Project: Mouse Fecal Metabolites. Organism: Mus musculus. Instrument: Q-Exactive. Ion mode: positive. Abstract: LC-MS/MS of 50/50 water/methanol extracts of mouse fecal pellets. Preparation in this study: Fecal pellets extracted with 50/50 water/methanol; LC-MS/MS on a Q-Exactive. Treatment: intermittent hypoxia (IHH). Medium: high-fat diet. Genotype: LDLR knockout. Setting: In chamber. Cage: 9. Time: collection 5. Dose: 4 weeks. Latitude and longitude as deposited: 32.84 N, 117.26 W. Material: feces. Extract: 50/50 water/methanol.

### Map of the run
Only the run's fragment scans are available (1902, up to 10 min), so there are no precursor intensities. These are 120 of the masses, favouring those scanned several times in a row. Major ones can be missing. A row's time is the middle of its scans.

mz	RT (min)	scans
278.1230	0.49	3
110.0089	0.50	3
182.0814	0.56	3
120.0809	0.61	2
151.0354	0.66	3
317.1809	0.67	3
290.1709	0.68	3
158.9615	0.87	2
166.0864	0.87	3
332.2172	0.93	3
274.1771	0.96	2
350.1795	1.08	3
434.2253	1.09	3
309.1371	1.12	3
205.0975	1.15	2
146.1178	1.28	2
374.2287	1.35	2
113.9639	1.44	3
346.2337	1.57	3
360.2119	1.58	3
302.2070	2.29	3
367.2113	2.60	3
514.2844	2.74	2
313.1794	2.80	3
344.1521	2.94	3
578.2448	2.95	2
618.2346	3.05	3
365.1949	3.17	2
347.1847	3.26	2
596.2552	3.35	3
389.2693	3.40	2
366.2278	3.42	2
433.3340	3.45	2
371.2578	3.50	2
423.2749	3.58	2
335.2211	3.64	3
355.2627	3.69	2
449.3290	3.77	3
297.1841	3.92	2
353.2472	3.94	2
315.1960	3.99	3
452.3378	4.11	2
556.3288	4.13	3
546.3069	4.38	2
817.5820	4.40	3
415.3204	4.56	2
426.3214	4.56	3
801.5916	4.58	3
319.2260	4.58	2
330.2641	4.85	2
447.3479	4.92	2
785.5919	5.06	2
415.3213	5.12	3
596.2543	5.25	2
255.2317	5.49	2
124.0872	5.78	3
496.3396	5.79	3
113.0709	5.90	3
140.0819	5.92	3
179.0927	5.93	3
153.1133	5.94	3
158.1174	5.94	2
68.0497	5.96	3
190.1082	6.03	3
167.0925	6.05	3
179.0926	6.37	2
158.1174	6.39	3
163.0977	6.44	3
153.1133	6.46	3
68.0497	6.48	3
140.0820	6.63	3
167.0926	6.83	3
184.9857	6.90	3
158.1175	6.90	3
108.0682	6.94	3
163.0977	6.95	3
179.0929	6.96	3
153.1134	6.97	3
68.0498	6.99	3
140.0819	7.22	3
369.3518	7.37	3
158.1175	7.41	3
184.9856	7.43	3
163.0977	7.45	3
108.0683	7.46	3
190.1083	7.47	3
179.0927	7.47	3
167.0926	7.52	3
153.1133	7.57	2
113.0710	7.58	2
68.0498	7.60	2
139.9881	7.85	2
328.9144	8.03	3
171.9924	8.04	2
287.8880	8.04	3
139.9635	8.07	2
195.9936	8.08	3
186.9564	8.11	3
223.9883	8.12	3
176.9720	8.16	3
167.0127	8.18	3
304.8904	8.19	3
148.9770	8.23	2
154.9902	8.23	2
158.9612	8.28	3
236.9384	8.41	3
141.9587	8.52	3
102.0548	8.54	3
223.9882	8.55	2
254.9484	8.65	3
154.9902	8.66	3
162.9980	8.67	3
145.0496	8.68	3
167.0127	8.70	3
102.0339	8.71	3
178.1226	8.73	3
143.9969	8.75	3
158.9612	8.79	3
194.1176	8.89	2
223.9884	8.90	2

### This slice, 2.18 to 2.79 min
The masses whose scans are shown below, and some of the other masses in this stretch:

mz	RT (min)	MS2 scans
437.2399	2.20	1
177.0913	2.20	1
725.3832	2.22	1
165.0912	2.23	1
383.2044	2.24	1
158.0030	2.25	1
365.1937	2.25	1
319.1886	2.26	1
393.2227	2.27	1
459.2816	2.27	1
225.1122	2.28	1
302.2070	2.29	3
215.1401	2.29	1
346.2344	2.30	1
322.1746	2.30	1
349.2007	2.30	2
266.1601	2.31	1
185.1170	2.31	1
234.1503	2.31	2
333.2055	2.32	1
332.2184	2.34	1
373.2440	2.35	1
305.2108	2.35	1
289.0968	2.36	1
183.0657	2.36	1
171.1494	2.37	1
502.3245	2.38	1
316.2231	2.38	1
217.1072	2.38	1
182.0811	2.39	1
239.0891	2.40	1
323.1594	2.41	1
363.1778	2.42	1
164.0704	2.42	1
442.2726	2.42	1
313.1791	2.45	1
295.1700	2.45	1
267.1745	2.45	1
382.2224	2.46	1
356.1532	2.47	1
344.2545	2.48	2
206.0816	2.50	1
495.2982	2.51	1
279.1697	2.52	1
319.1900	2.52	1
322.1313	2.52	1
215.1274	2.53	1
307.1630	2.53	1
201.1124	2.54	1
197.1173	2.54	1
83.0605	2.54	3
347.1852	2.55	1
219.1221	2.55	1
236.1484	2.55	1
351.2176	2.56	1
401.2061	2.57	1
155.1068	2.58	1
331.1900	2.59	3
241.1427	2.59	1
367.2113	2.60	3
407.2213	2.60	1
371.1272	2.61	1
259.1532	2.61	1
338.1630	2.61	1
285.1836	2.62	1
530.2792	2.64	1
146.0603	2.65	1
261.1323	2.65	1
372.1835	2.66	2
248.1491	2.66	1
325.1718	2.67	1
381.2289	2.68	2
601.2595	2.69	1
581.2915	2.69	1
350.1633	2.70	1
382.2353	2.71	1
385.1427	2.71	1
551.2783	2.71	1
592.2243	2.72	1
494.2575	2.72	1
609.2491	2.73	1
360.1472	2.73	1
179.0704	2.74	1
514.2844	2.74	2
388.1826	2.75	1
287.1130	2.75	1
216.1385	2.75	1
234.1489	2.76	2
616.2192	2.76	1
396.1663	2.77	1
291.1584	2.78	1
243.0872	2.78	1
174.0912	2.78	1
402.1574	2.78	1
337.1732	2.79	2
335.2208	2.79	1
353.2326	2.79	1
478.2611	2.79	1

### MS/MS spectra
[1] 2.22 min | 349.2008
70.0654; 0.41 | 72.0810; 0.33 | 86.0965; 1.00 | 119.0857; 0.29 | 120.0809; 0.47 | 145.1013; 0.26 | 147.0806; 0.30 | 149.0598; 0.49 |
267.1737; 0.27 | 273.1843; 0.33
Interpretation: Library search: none. No confident formula. Small ions: 145.1013 C11H13+, 120.0809 C8H10N+, 119.0857 C9H11+, 86.0965 C5H12N+, 72.0810 C4H10N+, 70.0654 C4H8N+. Possible markers: 120.0809 (phenylalanine immonium), 86.0965 (leucine or isoleucine immonium), 70.0654 (proline immonium).

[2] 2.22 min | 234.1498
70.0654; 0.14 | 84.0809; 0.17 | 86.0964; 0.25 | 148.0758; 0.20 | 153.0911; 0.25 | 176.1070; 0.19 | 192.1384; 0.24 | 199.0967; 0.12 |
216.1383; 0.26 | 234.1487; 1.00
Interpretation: Composition C14H20NO2+; not identified further. A better scan would help confirm this.
Peak assignments: 70.0654 = C4H8N+ (loss of C10H12O2); 84.0809 = C5H10N+ (loss of C9H10O2); 86.0964 = C5H12N+ (loss of C9H8O2); 148.0758 = C9H10NO+ (loss of C5H10O); 153.0911 = C9H13O2+ (loss of C5H7N); 176.1070 = C11H14NO+ (loss of C3H6O); 192.1384 = C12H18NO+ (loss of C2H2O); 216.1383 = C14H18NO+ (loss of H2O); 234.1487 = C14H20NO2+ (precursor)

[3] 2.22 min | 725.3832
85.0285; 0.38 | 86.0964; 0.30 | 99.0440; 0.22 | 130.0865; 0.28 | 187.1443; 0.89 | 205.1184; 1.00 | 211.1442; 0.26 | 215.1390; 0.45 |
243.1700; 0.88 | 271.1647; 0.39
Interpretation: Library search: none. No confident formula. Small ions: 86.0964 C5H12N+, 85.0285 C4H5O2+. Possible markers: 86.0964 (leucine or isoleucine immonium).

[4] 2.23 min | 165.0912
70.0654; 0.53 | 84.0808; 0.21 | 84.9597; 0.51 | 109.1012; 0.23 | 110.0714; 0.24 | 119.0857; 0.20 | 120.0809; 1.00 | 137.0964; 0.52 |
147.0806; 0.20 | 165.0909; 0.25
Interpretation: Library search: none. No confident formula. Mass differences fit H2O to 147.0806, CO to 137.0964, CH2O2 to 119.0857. Small ions: 120.0809 C8H10N+, 119.0857 C9H11+, 109.1012 C8H13+, 84.0808 C5H10N+, 70.0654 C4H8N+. Possible markers: 120.0809 (phenylalanine immonium), 84.0808 (lysine or pipecolate immonium), 70.0654 (proline immonium).

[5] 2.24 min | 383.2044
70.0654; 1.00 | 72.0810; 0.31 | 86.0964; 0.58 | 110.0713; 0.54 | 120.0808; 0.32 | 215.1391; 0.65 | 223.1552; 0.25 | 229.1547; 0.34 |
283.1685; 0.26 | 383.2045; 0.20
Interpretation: Ion formula probably C16H27N6O5+.
Peak assignments: 70.0654 = C4H8N+; 72.0810 = C4H10N+; 86.0964 = C5H12N+; 110.0713 = C5H8N3+; 120.0808 = C8H10N+; 215.1391 = C10H19N2O3+ (loss of C6H8N4O2); 229.1547 = C11H21N2O3+ (loss of C5H6N4O2); 283.1685 = C15H19N6+; 383.2045 = C16H27N6O5+ (precursor)

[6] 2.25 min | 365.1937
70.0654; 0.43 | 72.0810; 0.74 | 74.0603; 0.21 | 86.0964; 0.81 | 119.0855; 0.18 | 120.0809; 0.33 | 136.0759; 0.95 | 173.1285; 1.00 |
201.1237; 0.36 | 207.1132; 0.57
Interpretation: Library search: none. No confident formula. Small ions: 120.0809 C8H10N+, 119.0855 C9H11+, 86.0964 C5H12N+, 74.0603 C3H8NO+, 72.0810 C4H10N+, 70.0654 C4H8N+. Possible markers: 120.0809 (phenylalanine immonium), 86.0964 (leucine or isoleucine immonium), 70.0654 (proline immonium).

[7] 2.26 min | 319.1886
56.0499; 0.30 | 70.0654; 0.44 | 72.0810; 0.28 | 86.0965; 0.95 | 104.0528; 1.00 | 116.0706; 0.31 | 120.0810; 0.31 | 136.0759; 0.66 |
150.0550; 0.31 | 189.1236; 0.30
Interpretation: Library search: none. No confident formula. Small ions: 120.0810 C8H10N+, 116.0706 C5H10NO2+, 86.0965 C5H12N+, 72.0810 C4H10N+, 70.0654 C4H8N+, 56.0499 C3H6N+. Possible markers: 120.0810 (phenylalanine immonium), 86.0965 (leucine or isoleucine immonium), 70.0654 (proline immonium).

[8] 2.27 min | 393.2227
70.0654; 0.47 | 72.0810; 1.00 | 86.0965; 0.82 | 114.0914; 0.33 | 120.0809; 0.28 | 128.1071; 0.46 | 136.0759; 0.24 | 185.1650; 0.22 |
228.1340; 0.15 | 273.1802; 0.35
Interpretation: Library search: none. Candidate ion formulas, none certain: C17H33N2O8+ 0.21. Small ions: 120.0809 C8H10N+, 86.0965 C5H12N+, 72.0810 C4H10N+, 70.0654 C4H8N+. Possible markers: 120.0809 (phenylalanine immonium), 86.0965 (leucine or isoleucine immonium), 70.0654 (proline immonium).

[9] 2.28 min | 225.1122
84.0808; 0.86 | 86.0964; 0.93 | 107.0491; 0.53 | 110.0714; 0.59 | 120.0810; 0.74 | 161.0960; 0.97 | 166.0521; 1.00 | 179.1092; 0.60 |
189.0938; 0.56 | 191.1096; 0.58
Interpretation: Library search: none. No confident formula. Mass differences fit CH2O2 + H2O to 161.0960. Small ions: 120.0810 C8H10N+, 86.0964 C5H12N+, 84.0808 C5H10N+. Possible markers: 120.0810 (phenylalanine immonium), 86.0964 (leucine or isoleucine immonium), 84.0808 (lysine or pipecolate immonium).

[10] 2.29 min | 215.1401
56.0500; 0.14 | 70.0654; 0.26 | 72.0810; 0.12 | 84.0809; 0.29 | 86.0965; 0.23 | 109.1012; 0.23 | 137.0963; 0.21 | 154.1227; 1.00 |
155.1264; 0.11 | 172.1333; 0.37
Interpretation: C10H19N2O3+; most likely C10H18N2O3 as [M+H]+. No structure assigned. A better scan would help confirm this.
Peak assignments: 56.0500 = C3H6N+ (loss of C7H13NO3); 70.0654 = C4H8N+ (loss of C6H11NO3); 72.0810 = C4H10N+ (loss of C6H9NO3); 84.0809 = C5H10N+ (loss of C5H9NO3); 86.0965 = C5H12N+ (loss of C5H7NO3); 109.1012 = C8H13+ (loss of C2H6N2O3); 137.0963 = C9H13O+ (loss of CH6N2O2); 154.1227 = C9H16NO+ (loss of CH3NO2); 172.1333 = C9H18NO2+ (loss of HNCO)
Ranked candidates for C10H18N2O3 [M+H]+: Dethiobiotin, CC1NC(=O)NC1CCCCCC(=O)O, p=0.39; something else, p=0.61

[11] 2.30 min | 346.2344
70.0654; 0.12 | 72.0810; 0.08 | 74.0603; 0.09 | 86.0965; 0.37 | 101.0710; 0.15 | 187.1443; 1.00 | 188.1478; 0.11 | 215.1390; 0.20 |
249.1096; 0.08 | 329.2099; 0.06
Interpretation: C16H32N3O5+; most likely C16H31N3O5 as [M+H]+. No structure assigned. Class: Polypeptides.
Peak assignments: 70.0654 = C4H8N+; 72.0810 = C4H10N+; 74.0603 = C3H8NO+; 86.0965 = C5H12N+; 101.0710 = C4H9N2O+; 187.1443 = C9H19N2O2+ (loss of C7H13NO3); 215.1390 = C10H19N2O3+ (loss of C6H13NO2)
Ranked candidates for C16H31N3O5 [M+H]+: Thr-Ile-Ile, CCC(C)C(NC(=O)C(NC(=O)C(N)C(C)O)C(C)CC)C(=O)O, p=0.13; Thr-Ile-Leu, CCC(C)C(NC(=O)C(N)C(C)O)C(=O)NC(CC(C)C)C(=O)O, p=0.07; Thr-Leu-Ile, CCC(C)C(NC(=O)C(CC(C)C)NC(=O)C(N)C(C)O)C(=O)O, p=0.05; something else, p=0.75

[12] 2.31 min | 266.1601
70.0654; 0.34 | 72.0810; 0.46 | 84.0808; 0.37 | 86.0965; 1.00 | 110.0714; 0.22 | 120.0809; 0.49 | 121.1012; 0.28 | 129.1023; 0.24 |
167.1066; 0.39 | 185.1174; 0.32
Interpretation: Ion formula probably C11H24NO6+. The call may need more than this one scan.
Peak assignments: 167.1066 = C10H15O2+; 185.1174 = C10H17O3+

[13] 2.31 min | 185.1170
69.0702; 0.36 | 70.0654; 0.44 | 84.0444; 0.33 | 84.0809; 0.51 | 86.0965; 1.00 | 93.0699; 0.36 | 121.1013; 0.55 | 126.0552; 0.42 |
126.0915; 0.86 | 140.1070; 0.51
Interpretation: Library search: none. No confident formula. Small ions: 93.0699 C7H9+, 69.0702 C5H9+.

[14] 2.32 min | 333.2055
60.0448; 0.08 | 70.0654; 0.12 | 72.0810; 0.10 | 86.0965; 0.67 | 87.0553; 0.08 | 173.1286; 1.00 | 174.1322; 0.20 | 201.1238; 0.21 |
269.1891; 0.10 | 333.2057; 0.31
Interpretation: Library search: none. No confident formula. Small ions: 87.0553 C3H7N2O+, 86.0965 C5H12N+, 72.0810 C4H10N+, 70.0654 C4H8N+, 60.0448 C2H6NO+. Possible markers: 86.0965 (leucine or isoleucine immonium).

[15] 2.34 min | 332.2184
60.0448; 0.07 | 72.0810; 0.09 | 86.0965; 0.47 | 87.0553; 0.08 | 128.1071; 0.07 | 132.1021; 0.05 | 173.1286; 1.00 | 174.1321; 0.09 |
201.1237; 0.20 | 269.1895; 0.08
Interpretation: Tentatively Ser-Ile-Leu, CCC(C)C(NC(=O)C(N)CO)C(=O)NC(CC(C)C)C(=O)O or a related isomer (C15H29N3O5, [M+H]+). Class: Carboxylic acids and derivatives.
Peak assignments: 60.0448 = C2H6NO+; 72.0810 = C4H10N+; 86.0965 = C5H12N+; 87.0553 = C3H7N2O+; 128.1071 = C7H14NO+; 132.1021 = C6H14NO2+; 173.1286 = C8H17N2O2+ (loss of C7H13NO3); 201.1237 = C9H17N2O3+ (loss of C6H13NO2)

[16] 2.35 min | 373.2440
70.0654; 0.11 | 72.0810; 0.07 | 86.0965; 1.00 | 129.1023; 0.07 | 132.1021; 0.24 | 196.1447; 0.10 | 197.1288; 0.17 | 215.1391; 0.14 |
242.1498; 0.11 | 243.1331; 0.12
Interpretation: Tentatively Gln-Leu-Ile, CCC(C)C(NC(=O)C(CC(C)C)NC(=O)C(N)CCC(N)=O)C(=O)O or a related isomer (C17H32N4O5, [M+H]+). Class: Carboxylic acids and derivatives.
Peak assignments: 70.0654 = C4H8N+; 72.0810 = C4H10N+; 86.0965 = C5H12N+; 129.1023 = C6H13N2O+; 132.1021 = C6H14NO2+; 196.1447 = C10H18N3O+ (loss of C7H15NO4); 197.1288 = C10H17N2O2+ (loss of C7H16N2O3); 215.1391 = C10H19N2O3+ (loss of C7H14N2O2); 242.1498 = C11H20N3O3+ (loss of C6H13NO2); 243.1331 = C11H19N2O4+ (loss of C6H14N2O)

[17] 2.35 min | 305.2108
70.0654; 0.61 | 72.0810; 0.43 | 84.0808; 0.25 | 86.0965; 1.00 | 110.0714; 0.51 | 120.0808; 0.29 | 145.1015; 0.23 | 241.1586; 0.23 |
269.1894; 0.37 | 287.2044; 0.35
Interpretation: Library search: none. No confident formula. Mass differences fit 2 H2O to 269.1894. Small ions: 145.1015 C11H13+, 86.0965 C5H12N+, 84.0808 C5H10N+, 72.0810 C4H10N+, 70.0654 C4H8N+. Possible markers: 86.0965 (leucine or isoleucine immonium), 84.0808 (lysine or pipecolate immonium), 70.0654 (proline immonium).

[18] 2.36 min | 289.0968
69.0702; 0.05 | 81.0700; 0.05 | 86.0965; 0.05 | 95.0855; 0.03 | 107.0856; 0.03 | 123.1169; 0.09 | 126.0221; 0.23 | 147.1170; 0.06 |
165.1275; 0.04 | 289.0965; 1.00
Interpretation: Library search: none. No confident formula. Small ions: 147.1170 C11H15+, 123.1169 C9H15+, 107.0856 C8H11+, 95.0855 C7H11+, 86.0965 C5H12N+, 81.0700 C6H9+, 69.0702 C5H9+. Possible markers: 86.0965 (leucine or isoleucine immonium).

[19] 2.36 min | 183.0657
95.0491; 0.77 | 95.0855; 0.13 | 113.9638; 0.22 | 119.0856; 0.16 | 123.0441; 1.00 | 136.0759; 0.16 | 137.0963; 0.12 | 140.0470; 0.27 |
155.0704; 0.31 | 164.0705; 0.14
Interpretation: C9H11O4+; most likely C9H10O4 as [M+H]+. No structure assigned.
Peak assignments: 95.0491 = C6H7O+ (loss of C3H4O3); 95.0855 = C7H11+ (loss of C2O4); 123.0441 = C7H7O2+ (loss of C2H4O2); 140.0470 = C7H8O3+•; 155.0704 = C8H11O3+ (loss of CO)
Ranked candidates for C9H10O4 [M+H]+: Syringaldehyde, COc1cc(C=O)cc(OC)c1O, p=0.27; 5-hydroxy-2,4-dimethoxybenzaldehyde, COc1cc(OC)c(C=O)cc1O, p=0.03; 4-hydroxy-2,5-dimethoxybenzaldehyde, COc1cc(C=O)c(OC)cc1O, p=0.03; something else, p=0.67

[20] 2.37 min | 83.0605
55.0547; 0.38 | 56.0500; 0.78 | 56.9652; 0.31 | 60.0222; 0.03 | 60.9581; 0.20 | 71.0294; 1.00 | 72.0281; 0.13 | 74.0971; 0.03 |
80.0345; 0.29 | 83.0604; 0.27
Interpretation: Composition C4H7N2+; not identified further. A better scan would help confirm this. Much of the strong signal is not assigned to this ion.

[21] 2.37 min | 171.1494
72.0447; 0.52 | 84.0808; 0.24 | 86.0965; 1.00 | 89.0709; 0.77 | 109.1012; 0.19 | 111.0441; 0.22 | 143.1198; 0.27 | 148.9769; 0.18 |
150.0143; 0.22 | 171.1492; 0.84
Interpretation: C9H19N2O+; most likely C9H18N2O as [M+H]+. No structure assigned.
Peak assignments: 72.0447 = C3H6NO+ (loss of C6H13N); 84.0808 = C5H10N+ (loss of C4H9NO); 86.0965 = C5H12N+ (loss of C4H7NO); 89.0709 = C3H9N2O+ (loss of C6H10); 109.1012 = C8H13+ (loss of CH6N2O); 171.1492 = C9H19N2O+ (precursor)

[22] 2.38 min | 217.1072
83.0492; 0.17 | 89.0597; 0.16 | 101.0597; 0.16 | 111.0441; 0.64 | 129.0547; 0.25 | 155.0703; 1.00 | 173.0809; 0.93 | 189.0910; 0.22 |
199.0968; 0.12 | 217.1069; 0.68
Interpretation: [M+H]+ of C10H16O5; best candidate, uncertain: Lactone G (AA-DEG), O=C1CCCCC(=O)OCCOCCO1.
Peak assignments: 83.0492 = C5H7O+ (loss of C5H10O4); 89.0597 = C4H9O2+ (loss of C6H8O3); 101.0597 = C5H9O2+ (loss of C5H8O3); 111.0441 = C6H7O2+ (loss of C4H10O3); 129.0547 = C6H9O3+ (loss of C4H8O2); 155.0703 = C8H11O3+ (loss of C2H6O2); 173.0809 = C8H13O4+ (loss of C2H4O); 199.0968 = C10H15O4+ (loss of H2O); 217.1069 = C10H17O5+ (precursor)
Ranked candidates for C10H16O5 [M+H]+: Lactone G (AA-DEG), O=C1CCCCC(=O)OCCOCCO1, p=0.60; something else, p=0.40

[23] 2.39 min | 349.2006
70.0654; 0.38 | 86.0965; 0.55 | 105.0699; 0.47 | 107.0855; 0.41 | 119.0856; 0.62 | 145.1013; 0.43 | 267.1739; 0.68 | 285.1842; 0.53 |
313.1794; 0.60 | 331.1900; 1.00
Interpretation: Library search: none. No confident formula. Mass differences fit H2O to 331.1900, 2 H2O to 313.1794, CH2O2 + H2O to 285.1842. Small ions: 145.1013 C11H13+, 119.0856 C9H11+, 107.0855 C8H11+, 105.0699 C8H9+, 86.0965 C5H12N+, 70.0654 C4H8N+. Possible markers: 86.0965 (leucine or isoleucine immonium), 70.0654 (proline immonium).

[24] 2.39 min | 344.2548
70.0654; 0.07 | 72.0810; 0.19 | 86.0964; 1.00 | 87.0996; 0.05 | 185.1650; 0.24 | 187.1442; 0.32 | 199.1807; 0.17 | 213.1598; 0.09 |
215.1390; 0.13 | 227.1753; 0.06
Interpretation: C17H34N3O4+; most likely C17H33N3O4 as [M+H]+. No structure assigned. Class: Polypeptides.
Peak assignments: 70.0654 = C4H8N+; 72.0810 = C4H10N+; 86.0964 = C5H12N+; 185.1650 = C10H21N2O+ (loss of C7H13NO3); 187.1442 = C9H19N2O2+ (loss of C8H15NO2); 199.1807 = C11H23N2O+ (loss of C6H11NO3); 213.1598 = C11H21N2O2+ (loss of C6H13NO2); 215.1390 = C10H19N2O3+ (loss of C7H15NO); 227.1753 = C12H23N2O2+ (loss of C5H11NO2)
Ranked candidates for C17H33N3O4 [M+H]+: Val-Ile-Ile, CCC(C)C(NC(=O)C(NC(=O)C(N)C(C)C)C(C)CC)C(=O)O, p=0.06; Val-Ile-Leu, CCC(C)C(NC(=O)C(N)C(C)C)C(=O)NC(CC(C)C)C(=O)O, p=0.04; Val-Leu-Ile, CCC(C)C(NC(=O)C(CC(C)C)NC(=O)C(N)C(C)C)C(=O)O, p=0.03; something else, p=0.87

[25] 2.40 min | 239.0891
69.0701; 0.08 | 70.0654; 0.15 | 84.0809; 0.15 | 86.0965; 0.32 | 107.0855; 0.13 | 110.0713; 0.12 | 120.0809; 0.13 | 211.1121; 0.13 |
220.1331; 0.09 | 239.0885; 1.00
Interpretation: Comes out with scan 22, and the two masses fit one molecule, C10H16O5, as [M+H]+ there and [M+Na]+ here. Without that clue: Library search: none. No confident formula. Small ions: 120.0809 C8H10N+, 107.0855 C8H11+, 86.0965 C5H12N+, 84.0809 C5H10N+, 70.0654 C4H8N+, 69.0701 C5H9+. Possible markers: 120.0809 (phenylalanine immonium), 86.0965 (leucine or isoleucine immonium), 84.0809 (lysine or pipecolate immonium).

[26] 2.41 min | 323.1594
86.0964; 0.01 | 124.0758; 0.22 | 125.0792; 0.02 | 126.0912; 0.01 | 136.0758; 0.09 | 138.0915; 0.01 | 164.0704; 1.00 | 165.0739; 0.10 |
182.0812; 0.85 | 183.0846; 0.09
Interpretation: Ion formula probably C16H23N2O5+.
Peak assignments: 124.0758 = C7H10NO+ (loss of C9H13NO4); 136.0758 = C8H10NO+ (loss of C8H13NO4); 164.0704 = C9H10NO2+ (loss of C7H13NO3); 182.0812 = C9H12NO3+ (loss of C7H11NO2)

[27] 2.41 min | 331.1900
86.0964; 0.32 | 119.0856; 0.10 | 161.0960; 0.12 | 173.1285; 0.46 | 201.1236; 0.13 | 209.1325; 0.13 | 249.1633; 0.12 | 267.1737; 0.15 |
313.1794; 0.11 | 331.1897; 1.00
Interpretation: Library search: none. No confident formula. Mass differences fit H2O to 313.1794, CH2O2 + H2O to 267.1737. Small ions: 119.0856 C9H11+, 86.0964 C5H12N+. Possible markers: 86.0964 (leucine or isoleucine immonium).

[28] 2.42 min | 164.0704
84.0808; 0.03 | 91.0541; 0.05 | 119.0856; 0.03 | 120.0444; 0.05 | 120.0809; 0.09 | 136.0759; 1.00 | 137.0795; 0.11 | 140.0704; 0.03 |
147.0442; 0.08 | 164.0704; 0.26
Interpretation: Composition C9H10NO2+; not identified further.
Peak assignments: 91.0541 = C7H7+ (loss of C2H3NO2); 120.0444 = C7H6NO+ (loss of C2H4O); 120.0809 = C8H10N+ (loss of CO2); 136.0759 = C8H10NO+ (loss of CO); 147.0442 = C9H7O2+ (loss of NH3); 164.0704 = C9H10NO2+ (precursor)

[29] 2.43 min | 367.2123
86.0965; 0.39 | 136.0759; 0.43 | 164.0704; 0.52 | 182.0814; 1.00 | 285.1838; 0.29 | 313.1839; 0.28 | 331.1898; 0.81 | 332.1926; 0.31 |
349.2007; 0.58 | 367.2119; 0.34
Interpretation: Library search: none. No confident formula. Mass differences fit H2O to 349.2007, 2 H2O to 331.1898. Small ions: 86.0965 C5H12N+. Possible markers: 86.0965 (leucine or isoleucine immonium).

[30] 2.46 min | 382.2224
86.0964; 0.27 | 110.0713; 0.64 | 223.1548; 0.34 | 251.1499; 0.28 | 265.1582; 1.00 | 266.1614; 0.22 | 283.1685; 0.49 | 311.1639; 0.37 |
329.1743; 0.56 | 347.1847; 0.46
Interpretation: Composition C20H32NO6+; not identified further.
Peak assignments: 223.1548 = C10H23O5+ (loss of C10H9NO); 251.1499 = C11H23O6+ (loss of C9H9N); 265.1582 = C19H21O+; 283.1685 = C19H23O2+; 311.1639 = C20H23O3+; 329.1743 = C20H25O4+ (loss of 2 H2O + NH3); 347.1847 = C20H27O5+ (loss of H2O + NH3)

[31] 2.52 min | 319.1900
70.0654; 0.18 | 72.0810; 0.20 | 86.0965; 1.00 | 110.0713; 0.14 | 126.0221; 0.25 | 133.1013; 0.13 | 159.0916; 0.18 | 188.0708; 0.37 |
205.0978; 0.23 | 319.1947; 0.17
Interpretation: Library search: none. No confident formula. Small ions: 159.0916 C10H11N2+, 86.0965 C5H12N+, 72.0810 C4H10N+, 70.0654 C4H8N+. Possible markers: 159.0916 (tryptophan immonium), 86.0965 (leucine or isoleucine immonium), 70.0654 (proline immonium).

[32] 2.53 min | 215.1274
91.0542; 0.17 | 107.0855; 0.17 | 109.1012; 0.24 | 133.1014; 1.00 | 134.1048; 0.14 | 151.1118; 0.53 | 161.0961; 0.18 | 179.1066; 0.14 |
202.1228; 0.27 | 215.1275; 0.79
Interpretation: A weak lead: FA 11:2;O2, C11H18O4, [M+H]+.
Peak assignments: 91.0542 = C7H7+; 107.0855 = C8H11+ (loss of C3H8O4); 109.1012 = C8H13+ (loss of C3H6O4); 151.1118 = C10H15O+ (loss of CH2O2 + H2O); 161.0961 = C11H13O+ (loss of 3 H2O); 179.1066 = C11H15O2+ (loss of 2 H2O); 215.1275 = C11H19O4+ (precursor)

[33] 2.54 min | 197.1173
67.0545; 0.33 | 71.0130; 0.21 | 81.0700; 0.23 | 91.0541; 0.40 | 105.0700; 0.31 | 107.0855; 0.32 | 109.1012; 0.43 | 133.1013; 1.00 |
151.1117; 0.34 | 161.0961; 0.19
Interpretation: Comes out with scan 32, and together they fit one molecule, C11H18O4, as [M+H]+ there and [M+H-H2O]+ here. The ion is then C11H17O3+.
Peak assignments: 67.0545 = C5H7+ (loss of C6H10O3); 81.0700 = C6H9+ (loss of C5H8O3); 91.0541 = C7H7+ (loss of C4H10O3); 105.0700 = C8H9+ (loss of C3H8O3); 107.0855 = C8H11+ (loss of C3H6O3); 109.1012 = C8H13+ (loss of C3H4O3); 151.1117 = C10H15O+ (loss of CH2O2); 161.0961 = C11H13O+ (loss of 2 H2O)

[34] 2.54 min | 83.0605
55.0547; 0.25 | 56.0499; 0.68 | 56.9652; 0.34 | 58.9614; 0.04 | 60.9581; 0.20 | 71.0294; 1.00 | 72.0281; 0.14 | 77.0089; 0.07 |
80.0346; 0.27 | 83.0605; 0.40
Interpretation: Composition C4H7N2+; not identified further. A better scan would help confirm this. Much of the strong signal is not assigned to this ion.

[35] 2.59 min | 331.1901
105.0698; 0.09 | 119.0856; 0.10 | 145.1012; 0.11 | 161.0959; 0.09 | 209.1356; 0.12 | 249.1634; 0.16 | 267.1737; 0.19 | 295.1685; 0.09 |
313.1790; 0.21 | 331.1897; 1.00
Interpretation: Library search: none. No confident formula. Mass differences fit H2O to 313.1790, 2 H2O to 295.1685, CH2O2 + H2O to 267.1737. Small ions: 145.1012 C11H13+, 119.0856 C9H11+, 105.0698 C8H9+.

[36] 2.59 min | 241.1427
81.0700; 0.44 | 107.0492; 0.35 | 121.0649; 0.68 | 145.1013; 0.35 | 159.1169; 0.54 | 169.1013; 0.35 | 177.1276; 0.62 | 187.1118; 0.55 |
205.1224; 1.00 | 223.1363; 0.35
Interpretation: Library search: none. No confident formula. Mass differences fit 2 H2O to 205.1224, 3 H2O to 187.1118, CH2O2 + H2O to 177.1276. Small ions: 81.0700 C6H9+.

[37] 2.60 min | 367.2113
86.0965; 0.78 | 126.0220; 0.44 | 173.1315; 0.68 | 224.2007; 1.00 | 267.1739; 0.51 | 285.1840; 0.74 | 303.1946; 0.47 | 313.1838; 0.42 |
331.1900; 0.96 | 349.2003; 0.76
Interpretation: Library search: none. Candidate ion formulas, none certain: C21H27N4O2+ 0.21. Mass differences fit H2O to 349.2003, 2 H2O to 331.1900, CH2O2 + H2O to 303.1946. Small ions: 86.0965 C5H12N+. Possible markers: 86.0965 (leucine or isoleucine immonium).

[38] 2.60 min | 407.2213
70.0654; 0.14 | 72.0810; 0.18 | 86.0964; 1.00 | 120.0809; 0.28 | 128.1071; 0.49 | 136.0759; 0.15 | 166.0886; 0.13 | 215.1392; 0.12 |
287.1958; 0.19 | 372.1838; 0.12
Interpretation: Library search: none. Candidate ion formulas, none certain: C18H35N2O6S+ 0.12. Mass differences fit H2O + NH3 to 372.1838. Small ions: 120.0809 C8H10N+, 86.0964 C5H12N+, 72.0810 C4H10N+, 70.0654 C4H8N+. Possible markers: 120.0809 (phenylalanine immonium), 86.0964 (leucine or isoleucine immonium).

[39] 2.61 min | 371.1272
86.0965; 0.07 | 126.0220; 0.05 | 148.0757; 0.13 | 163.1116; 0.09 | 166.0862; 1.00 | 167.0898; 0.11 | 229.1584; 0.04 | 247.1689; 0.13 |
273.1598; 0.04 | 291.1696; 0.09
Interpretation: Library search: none. Candidate ion formulas, none certain: C16H23N2O6S+ 0.13. Small ions: 86.0965 C5H12N+.

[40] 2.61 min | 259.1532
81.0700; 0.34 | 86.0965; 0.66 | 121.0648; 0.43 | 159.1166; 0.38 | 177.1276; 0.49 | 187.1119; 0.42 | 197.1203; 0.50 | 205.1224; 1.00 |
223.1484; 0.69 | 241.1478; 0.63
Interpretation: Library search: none. No confident formula. Mass differences fit 3 H2O to 205.1224. Small ions: 159.1166 C12H15+, 86.0965 C5H12N+, 81.0700 C6H9+. Possible markers: 86.0965 (leucine or isoleucine immonium).

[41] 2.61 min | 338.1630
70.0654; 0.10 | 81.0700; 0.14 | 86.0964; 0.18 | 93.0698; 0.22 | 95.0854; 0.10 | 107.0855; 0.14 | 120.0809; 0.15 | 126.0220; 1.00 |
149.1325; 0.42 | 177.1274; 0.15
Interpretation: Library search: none. Candidate ion formulas, none certain: C14H28NO6S+ 0.33; C17H25ClN3O2+ 0.20. Small ions: 149.1325 C11H17+, 120.0809 C8H10N+, 107.0855 C8H11+, 95.0854 C7H11+, 93.0698 C7H9+, 86.0964 C5H12N+, 81.0700 C6H9+, 70.0654 C4H8N+. Possible markers: 120.0809 (phenylalanine immonium), 86.0964 (leucine or isoleucine immonium).

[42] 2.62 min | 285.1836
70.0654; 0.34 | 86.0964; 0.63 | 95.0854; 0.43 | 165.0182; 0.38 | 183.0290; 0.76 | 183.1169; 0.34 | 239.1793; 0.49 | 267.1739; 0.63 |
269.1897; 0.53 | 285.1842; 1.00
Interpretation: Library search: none. No confident formula. Mass differences fit H2O to 267.1739, CH2O2 to 239.1793. Small ions: 95.0854 C7H11+, 86.0964 C5H12N+, 70.0654 C4H8N+. Possible markers: 86.0964 (leucine or isoleucine immonium), 70.0654 (proline immonium).

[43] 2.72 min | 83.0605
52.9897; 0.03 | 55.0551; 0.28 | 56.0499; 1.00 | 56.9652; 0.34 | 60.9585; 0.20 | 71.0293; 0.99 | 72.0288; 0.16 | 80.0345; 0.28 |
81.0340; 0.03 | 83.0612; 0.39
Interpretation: Composition C4H7N2+; not identified further. A better scan would help confirm this. Much of the strong signal is not assigned to this ion.

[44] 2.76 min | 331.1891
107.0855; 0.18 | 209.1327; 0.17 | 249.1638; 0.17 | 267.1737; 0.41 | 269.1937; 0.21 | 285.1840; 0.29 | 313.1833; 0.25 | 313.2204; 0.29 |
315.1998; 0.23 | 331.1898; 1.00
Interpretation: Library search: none. No confident formula. Mass differences fit CH2O2 to 285.1840, CH2O2 + H2O to 267.1737. Small ions: 107.0855 C8H11+.

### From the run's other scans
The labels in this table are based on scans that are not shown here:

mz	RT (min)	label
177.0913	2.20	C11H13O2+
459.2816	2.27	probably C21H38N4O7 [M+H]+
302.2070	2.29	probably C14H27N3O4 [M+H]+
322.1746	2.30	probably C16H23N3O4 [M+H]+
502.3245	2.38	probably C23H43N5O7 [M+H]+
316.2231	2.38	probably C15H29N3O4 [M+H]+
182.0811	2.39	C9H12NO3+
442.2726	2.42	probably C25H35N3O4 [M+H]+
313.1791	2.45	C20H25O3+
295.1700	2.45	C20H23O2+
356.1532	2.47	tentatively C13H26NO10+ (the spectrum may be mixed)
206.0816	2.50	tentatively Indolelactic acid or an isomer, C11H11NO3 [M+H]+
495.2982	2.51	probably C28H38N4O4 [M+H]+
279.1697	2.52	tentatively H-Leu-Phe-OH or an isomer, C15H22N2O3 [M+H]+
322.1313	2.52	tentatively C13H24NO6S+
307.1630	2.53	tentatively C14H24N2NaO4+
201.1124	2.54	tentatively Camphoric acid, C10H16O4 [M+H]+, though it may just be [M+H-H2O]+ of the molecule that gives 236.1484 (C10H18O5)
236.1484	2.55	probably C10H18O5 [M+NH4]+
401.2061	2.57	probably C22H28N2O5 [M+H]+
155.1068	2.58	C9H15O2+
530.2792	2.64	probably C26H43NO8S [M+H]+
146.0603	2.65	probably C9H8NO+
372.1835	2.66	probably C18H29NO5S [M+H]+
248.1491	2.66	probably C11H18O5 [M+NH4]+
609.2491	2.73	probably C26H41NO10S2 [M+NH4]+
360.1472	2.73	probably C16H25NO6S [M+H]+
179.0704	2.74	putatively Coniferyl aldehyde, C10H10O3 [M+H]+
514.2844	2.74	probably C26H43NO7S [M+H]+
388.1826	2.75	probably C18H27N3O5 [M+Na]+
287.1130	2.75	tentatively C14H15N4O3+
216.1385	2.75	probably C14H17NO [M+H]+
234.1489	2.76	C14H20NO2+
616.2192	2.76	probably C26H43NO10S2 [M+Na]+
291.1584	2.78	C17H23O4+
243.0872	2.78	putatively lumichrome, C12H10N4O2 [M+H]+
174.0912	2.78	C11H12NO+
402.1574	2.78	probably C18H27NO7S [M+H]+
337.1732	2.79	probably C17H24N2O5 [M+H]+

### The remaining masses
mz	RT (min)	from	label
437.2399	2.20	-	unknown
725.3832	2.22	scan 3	unknown
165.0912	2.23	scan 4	unknown
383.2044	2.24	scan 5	tentatively C16H27N6O5+
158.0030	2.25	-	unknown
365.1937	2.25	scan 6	unknown
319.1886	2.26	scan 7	unknown
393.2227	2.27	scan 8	unknown
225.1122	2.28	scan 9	unknown
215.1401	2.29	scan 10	probably C10H18N2O3 [M+H]+
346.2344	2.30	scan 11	probably C16H31N3O5 [M+H]+
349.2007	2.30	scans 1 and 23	unknown
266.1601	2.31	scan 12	tentatively C11H24NO6+
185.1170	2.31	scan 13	unknown
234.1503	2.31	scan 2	probably C14H20NO2+
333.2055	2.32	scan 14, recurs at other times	unknown (perhaps background, or a peak's tail)
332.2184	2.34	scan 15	tentatively Ser-Ile-Leu or an isomer, C15H29N3O5 [M+H]+
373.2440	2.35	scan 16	tentatively Gln-Leu-Ile or an isomer, C17H32N4O5 [M+H]+
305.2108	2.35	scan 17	unknown
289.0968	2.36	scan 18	unknown
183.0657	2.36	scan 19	probably C9H10O4 [M+H]+
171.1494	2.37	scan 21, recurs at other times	probably C9H18N2O [M+H]+ (perhaps background, or a peak's tail)
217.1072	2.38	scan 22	tentatively Lactone G (AA-DEG), C10H16O5 [M+H]+, usually a lab contaminant
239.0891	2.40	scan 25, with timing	probably [M+Na]+ of the molecule that gives 217.1072 (tentatively Lactone G (AA-DEG)), usually a lab contaminant
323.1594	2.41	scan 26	tentatively C16H23N2O5+
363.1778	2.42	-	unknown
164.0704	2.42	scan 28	C9H10NO2+
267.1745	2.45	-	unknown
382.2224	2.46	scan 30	C20H32NO6+
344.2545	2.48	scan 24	probably C17H33N3O4 [M+H]+
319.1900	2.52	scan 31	unknown
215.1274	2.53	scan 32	tentatively FA 11:2;O2, C11H18O4 [M+H]+
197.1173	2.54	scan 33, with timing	probably [M+H-H2O]+ of the molecule that gives 215.1274 (tentatively FA 11:2;O2)
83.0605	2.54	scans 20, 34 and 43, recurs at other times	probably C4H7N2+ (the spectrum may be mixed) (perhaps background, or a peak's tail)
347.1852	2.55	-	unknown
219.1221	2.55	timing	probably [M+H]+ of the molecule that gives 236.1484 (C10H18O5)
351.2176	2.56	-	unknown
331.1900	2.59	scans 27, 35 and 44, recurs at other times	unknown (perhaps background, or a peak's tail)
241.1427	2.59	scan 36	unknown
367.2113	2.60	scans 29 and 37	unknown
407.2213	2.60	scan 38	unknown
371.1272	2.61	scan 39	unknown
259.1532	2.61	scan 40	unknown
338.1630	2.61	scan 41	unknown
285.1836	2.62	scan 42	unknown
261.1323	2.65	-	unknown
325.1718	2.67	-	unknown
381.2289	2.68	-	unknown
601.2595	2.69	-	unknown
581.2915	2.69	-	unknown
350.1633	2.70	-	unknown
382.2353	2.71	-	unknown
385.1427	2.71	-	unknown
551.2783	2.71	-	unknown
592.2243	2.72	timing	probably [M+H]+ of the molecule that gives 609.2491 (C26H41NO10S2)
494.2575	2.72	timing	probably [M+H-2H2O]+ of the molecule that gives 530.2792 (C26H43NO8S)
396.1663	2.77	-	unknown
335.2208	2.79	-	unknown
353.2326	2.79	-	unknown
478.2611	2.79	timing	probably [M+H-2H2O]+ of the molecule that gives 514.2844 (C26H43NO7S)

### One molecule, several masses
- At 2.38 min, 2 masses probably come from one molecule, tentatively Lactone G (AA-DEG) (C10H16O5), usually a lab contaminant: 217.1072 [M+H]+ and 239.0891 [M+Na]+.
- At 2.53 min, 2 masses probably come from one molecule, tentatively FA 11:2;O2 (C11H18O4): 215.1274 [M+H]+ and 197.1173 [M+H-H2O]+.
- At 2.55 min, 2 masses probably come from one molecule, C10H18O5: 236.1484 [M+NH4]+ and 219.1221 [M+H]+.
- At 2.64 min, 2 masses probably come from one molecule, C26H43NO8S: 530.2792 [M+H]+ and 494.2575 [M+H-2H2O]+.
- At 2.73 min, 2 masses probably come from one molecule, C26H41NO10S2: 609.2491 [M+NH4]+ and 592.2243 [M+H]+.
- At 2.74 min, 2 masses probably come from one molecule, C26H43NO7S: 514.2844 [M+H]+ and 478.2611 [M+H-2H2O]+.